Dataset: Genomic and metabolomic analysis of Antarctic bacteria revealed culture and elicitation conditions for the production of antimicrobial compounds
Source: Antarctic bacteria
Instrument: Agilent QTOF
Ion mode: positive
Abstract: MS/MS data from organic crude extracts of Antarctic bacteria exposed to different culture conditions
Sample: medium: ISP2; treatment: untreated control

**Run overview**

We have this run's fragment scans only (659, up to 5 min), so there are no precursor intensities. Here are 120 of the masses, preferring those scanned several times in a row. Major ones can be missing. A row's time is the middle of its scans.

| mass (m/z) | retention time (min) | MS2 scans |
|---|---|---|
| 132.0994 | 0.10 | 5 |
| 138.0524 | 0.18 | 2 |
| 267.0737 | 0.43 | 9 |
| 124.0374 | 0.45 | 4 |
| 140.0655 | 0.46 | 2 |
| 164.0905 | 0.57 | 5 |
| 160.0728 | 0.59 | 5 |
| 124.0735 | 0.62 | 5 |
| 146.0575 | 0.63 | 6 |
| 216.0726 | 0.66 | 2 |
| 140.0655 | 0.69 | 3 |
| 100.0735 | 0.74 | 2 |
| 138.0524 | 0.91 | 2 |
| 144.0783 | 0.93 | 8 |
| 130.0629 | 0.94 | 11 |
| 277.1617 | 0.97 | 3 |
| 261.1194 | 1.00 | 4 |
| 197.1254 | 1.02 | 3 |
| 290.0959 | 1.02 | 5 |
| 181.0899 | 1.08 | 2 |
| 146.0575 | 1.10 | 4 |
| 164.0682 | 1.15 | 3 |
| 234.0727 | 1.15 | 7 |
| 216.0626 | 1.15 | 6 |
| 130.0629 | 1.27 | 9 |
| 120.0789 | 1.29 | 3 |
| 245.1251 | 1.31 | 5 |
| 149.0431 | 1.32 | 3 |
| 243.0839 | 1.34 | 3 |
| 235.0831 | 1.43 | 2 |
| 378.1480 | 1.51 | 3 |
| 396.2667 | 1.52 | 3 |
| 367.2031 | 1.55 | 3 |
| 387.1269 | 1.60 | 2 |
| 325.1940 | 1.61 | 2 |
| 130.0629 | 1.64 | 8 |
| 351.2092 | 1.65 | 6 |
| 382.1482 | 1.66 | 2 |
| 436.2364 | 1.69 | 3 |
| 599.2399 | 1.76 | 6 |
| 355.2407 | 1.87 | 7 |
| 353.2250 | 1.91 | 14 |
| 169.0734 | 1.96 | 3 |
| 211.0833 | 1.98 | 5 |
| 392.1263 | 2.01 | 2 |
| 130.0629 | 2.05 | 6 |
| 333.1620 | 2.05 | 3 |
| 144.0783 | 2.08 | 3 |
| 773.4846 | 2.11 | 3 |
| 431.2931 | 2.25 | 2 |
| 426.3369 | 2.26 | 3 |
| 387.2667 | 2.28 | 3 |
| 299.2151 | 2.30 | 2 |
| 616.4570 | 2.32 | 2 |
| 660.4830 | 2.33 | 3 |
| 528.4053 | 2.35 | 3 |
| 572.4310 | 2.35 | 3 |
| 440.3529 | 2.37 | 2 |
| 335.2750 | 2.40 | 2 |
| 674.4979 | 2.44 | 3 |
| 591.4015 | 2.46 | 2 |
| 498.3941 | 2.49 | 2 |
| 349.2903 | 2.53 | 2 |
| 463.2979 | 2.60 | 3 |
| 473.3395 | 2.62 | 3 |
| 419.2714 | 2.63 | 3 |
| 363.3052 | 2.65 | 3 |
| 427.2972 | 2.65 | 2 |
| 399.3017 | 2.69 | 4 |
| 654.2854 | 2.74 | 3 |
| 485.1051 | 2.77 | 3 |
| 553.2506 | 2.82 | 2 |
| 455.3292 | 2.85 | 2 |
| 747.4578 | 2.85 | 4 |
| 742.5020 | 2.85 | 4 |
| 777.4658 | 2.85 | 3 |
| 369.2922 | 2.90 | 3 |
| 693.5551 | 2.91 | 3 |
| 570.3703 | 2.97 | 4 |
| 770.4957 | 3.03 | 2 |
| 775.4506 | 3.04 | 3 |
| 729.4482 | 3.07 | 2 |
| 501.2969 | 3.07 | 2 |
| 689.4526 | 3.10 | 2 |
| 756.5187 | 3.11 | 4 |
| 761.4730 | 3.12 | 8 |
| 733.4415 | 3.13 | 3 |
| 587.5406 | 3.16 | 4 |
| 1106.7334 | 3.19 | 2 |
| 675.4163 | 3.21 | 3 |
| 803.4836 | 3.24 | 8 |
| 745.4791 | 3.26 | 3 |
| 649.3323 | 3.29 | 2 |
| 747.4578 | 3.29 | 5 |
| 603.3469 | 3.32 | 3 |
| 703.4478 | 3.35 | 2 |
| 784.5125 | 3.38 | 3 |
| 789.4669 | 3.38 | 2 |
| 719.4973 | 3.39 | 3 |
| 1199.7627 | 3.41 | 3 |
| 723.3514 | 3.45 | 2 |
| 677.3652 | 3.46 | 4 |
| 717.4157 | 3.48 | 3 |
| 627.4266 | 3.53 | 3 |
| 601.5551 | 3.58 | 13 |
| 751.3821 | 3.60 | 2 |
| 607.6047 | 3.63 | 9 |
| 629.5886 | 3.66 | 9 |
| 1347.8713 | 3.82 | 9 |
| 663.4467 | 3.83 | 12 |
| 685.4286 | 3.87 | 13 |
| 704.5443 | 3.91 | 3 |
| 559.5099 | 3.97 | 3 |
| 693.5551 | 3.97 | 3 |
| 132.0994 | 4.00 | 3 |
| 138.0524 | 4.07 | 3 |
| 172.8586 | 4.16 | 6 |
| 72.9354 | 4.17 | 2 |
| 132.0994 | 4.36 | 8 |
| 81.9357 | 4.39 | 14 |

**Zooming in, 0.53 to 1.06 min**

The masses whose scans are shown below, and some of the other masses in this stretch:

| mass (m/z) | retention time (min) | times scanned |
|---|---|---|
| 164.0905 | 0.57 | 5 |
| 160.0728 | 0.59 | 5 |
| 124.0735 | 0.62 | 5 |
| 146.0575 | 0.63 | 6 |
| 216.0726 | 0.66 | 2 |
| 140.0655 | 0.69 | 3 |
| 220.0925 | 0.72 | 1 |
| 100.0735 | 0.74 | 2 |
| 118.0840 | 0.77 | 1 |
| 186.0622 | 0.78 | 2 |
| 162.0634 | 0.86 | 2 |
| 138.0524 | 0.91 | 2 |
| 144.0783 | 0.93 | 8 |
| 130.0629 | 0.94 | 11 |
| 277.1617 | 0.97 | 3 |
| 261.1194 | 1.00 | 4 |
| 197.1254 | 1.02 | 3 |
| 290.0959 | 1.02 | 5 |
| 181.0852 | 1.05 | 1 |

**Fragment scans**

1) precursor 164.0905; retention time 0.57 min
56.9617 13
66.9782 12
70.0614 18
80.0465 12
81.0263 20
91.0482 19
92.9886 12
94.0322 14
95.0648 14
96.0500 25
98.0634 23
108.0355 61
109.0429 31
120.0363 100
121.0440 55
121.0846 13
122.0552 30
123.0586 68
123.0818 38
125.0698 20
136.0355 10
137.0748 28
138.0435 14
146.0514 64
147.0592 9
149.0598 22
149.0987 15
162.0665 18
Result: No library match. Formula: undetermined. Precursor loses HNCO to 121.0846. Low-mass fragments fit 121.0846 C5H13O3+.

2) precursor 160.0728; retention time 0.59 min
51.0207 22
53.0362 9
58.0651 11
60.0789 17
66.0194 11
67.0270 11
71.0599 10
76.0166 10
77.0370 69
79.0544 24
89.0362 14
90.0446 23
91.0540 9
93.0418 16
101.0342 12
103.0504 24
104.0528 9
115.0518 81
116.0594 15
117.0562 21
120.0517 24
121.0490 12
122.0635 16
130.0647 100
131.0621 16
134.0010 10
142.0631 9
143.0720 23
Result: Best ion formula, uncertain: C8H11NNaO+. This scan alone may not settle the call.
Chance of each structure for C8H11NO [M+Na]+:
4-Dimethylaminophenol, CN(C)c1ccc(O)cc1 0.11
none of these 0.89
Peak formulas, by exact mass:
142.0631: C8H9NNa+ loss of H2O
91.0540: C7H7+ loss of CH4NNaO
79.0544: C6H7+ loss of C2H4NNaO
58.0651: C3H8N+

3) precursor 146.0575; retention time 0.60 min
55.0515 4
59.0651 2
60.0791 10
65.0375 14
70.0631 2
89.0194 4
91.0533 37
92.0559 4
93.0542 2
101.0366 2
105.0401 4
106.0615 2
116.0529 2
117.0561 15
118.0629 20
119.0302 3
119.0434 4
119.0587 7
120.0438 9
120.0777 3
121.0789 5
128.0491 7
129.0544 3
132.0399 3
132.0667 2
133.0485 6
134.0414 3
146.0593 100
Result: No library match. Formula: undetermined. Precursor loses CO to 118.0629. Low-mass fragments fit 93.0542 C3H9O3+.

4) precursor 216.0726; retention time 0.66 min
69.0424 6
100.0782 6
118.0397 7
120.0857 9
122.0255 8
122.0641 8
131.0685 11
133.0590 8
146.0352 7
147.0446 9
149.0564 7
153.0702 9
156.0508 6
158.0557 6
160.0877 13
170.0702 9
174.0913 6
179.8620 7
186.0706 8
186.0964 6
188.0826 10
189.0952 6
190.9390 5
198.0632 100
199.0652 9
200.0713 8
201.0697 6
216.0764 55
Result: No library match. Formula: undetermined. Precursor loses H2O to 198.0632.

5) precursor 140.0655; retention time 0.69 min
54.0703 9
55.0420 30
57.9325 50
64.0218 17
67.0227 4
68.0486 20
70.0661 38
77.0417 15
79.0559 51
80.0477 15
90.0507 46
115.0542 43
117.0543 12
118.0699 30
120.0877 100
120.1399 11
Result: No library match. Formula: undetermined.

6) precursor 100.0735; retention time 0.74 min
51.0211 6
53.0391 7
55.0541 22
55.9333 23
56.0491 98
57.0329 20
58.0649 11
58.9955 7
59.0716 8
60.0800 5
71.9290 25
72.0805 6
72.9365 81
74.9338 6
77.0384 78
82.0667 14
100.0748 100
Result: C5H10NO+; most likely C5H9NO as [M+H]+. No structure assigned.

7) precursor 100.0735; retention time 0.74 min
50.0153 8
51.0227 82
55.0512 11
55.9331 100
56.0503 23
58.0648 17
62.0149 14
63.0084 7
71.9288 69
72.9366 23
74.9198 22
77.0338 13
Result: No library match. Formula: undetermined. Precursor loses CH3NO to 55.0512. Low-mass fragments fit 58.0648 C3H8N+, 56.0503 C3H6N+.

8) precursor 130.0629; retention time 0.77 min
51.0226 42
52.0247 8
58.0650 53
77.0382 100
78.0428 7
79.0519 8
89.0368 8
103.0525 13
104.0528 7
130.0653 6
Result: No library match. Formula: undetermined. Precursor loses HCN to 103.0525. Low-mass fragments fit 58.0650 C3H8N+.

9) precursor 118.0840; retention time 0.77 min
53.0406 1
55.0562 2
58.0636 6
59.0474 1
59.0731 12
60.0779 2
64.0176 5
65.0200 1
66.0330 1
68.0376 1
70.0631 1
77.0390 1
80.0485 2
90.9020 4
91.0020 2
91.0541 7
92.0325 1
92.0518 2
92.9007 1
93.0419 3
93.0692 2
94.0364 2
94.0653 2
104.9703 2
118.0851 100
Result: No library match. Formula: undetermined. Precursor loses C2H4O2 to 58.0636. Low-mass fragments fit 59.0474 C3H7O+, 58.0636 C3H8N+.

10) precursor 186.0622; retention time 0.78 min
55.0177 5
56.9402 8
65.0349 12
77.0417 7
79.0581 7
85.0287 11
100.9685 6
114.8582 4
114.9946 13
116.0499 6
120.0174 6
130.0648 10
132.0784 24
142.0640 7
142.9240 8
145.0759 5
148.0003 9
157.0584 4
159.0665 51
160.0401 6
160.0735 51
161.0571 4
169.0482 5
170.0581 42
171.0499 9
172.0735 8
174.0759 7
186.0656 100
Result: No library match. Formula: undetermined. Low-mass fragments fit 55.0177 C3H3O+.

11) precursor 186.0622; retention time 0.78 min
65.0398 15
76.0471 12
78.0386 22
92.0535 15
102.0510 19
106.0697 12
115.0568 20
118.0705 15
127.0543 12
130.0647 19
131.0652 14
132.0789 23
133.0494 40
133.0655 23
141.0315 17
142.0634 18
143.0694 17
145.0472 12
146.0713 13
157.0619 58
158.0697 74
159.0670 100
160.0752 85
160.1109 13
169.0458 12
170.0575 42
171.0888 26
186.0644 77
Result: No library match. Formula: undetermined.

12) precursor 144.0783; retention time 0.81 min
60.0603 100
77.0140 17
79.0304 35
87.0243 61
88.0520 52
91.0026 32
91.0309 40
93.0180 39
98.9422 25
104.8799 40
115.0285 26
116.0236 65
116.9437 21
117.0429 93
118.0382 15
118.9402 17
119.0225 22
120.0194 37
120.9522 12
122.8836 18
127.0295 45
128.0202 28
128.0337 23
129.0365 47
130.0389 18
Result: Best ion formula, uncertain: C8H11NNa+. Another ion of the same compound would help confirm this.

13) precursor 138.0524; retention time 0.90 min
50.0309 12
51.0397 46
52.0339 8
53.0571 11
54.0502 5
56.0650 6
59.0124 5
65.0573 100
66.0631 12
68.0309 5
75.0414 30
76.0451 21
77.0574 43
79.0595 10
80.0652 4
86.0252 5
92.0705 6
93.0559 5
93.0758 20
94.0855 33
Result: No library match. Formula: undetermined. Low-mass fragments fit 59.0124 C2H3O2+.

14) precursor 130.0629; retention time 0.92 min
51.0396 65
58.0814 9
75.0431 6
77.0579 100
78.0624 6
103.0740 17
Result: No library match. Formula: undetermined. Low-mass fragments fit 75.0431 C3H7O2+.

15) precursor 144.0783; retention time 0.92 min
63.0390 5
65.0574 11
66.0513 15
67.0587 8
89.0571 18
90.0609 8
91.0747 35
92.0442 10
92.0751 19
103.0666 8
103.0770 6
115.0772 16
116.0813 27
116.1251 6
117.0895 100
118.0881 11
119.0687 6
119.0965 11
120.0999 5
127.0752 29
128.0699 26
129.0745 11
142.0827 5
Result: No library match. Formula: undetermined. Low-mass fragments fit 91.0747 C4H11O2+.

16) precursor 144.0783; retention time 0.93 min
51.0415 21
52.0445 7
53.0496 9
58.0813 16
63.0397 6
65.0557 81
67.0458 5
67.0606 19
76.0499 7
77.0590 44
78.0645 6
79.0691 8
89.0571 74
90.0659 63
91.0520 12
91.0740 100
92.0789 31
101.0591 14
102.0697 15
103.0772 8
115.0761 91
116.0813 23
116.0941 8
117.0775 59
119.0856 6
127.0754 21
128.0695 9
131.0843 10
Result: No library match. Formula: undetermined. Low-mass fragments fit 115.0761 C6H11O2+, 91.0740 C4H11O2+, 77.0590 C3H9O2+.

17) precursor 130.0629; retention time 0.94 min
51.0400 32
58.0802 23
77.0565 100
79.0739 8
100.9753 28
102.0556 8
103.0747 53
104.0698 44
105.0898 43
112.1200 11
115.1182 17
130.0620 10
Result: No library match. Formula: undetermined. Low-mass fragments fit 102.0556 C4H8NO2+.

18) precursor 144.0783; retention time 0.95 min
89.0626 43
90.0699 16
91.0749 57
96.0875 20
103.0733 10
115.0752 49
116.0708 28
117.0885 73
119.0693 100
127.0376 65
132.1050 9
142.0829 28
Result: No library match. Formula: undetermined. Low-mass fragments fit 116.0708 C5H10NO2+, 91.0749 C4H11O2+.

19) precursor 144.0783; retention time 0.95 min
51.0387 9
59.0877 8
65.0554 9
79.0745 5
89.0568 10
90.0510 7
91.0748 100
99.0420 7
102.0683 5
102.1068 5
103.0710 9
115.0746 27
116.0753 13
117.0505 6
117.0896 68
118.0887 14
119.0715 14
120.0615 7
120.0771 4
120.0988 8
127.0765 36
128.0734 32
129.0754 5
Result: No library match. Formula: undetermined. Low-mass fragments fit 127.0765 C7H11O2+, 91.0748 C4H11O2+.

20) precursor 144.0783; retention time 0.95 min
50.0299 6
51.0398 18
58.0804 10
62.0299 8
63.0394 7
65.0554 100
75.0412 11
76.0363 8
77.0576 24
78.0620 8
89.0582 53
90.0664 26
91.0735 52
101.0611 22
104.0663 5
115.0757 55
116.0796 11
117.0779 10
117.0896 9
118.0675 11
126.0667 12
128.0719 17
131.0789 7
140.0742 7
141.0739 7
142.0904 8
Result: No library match. Formula: undetermined. Precursor loses H2O to 126.0667. Low-mass fragments fit 89.0582 C4H9O2+. Commonly read as 89.0582 (polyethylene glycol unit), though other structures fit.

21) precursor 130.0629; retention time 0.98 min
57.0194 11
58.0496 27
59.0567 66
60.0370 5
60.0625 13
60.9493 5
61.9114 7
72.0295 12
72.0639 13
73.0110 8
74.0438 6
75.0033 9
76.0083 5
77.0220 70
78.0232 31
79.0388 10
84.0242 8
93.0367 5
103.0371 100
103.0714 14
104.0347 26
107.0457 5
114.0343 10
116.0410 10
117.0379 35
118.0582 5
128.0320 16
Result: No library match. Formula: undetermined. Low-mass fragments fit 77.0220 C2H5O3+.

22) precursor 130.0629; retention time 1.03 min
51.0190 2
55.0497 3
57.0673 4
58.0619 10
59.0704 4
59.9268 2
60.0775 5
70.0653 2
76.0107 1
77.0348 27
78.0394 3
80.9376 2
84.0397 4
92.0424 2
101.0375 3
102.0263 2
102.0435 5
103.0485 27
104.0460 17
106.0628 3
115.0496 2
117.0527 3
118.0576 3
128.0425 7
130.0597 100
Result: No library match. Formula: undetermined.

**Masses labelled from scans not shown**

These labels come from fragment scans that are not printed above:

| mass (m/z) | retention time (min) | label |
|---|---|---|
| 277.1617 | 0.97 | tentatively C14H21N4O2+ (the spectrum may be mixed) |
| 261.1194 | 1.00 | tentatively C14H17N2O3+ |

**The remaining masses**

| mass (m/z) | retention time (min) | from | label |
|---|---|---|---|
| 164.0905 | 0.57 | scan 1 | unassigned |
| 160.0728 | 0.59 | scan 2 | tentatively C8H11NNaO+ |
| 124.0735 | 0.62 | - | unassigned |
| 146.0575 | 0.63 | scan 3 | unassigned |
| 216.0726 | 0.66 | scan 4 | unassigned |
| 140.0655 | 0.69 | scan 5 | unassigned |
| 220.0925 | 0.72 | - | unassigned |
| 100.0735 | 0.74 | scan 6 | probably C5H9NO [M+H]+ |
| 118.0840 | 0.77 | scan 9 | unassigned |
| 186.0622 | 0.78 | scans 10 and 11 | unassigned |
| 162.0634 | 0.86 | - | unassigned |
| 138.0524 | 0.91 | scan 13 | unassigned |
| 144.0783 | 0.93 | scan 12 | tentatively C8H11NNa+ |
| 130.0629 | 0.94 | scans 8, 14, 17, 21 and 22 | unassigned |
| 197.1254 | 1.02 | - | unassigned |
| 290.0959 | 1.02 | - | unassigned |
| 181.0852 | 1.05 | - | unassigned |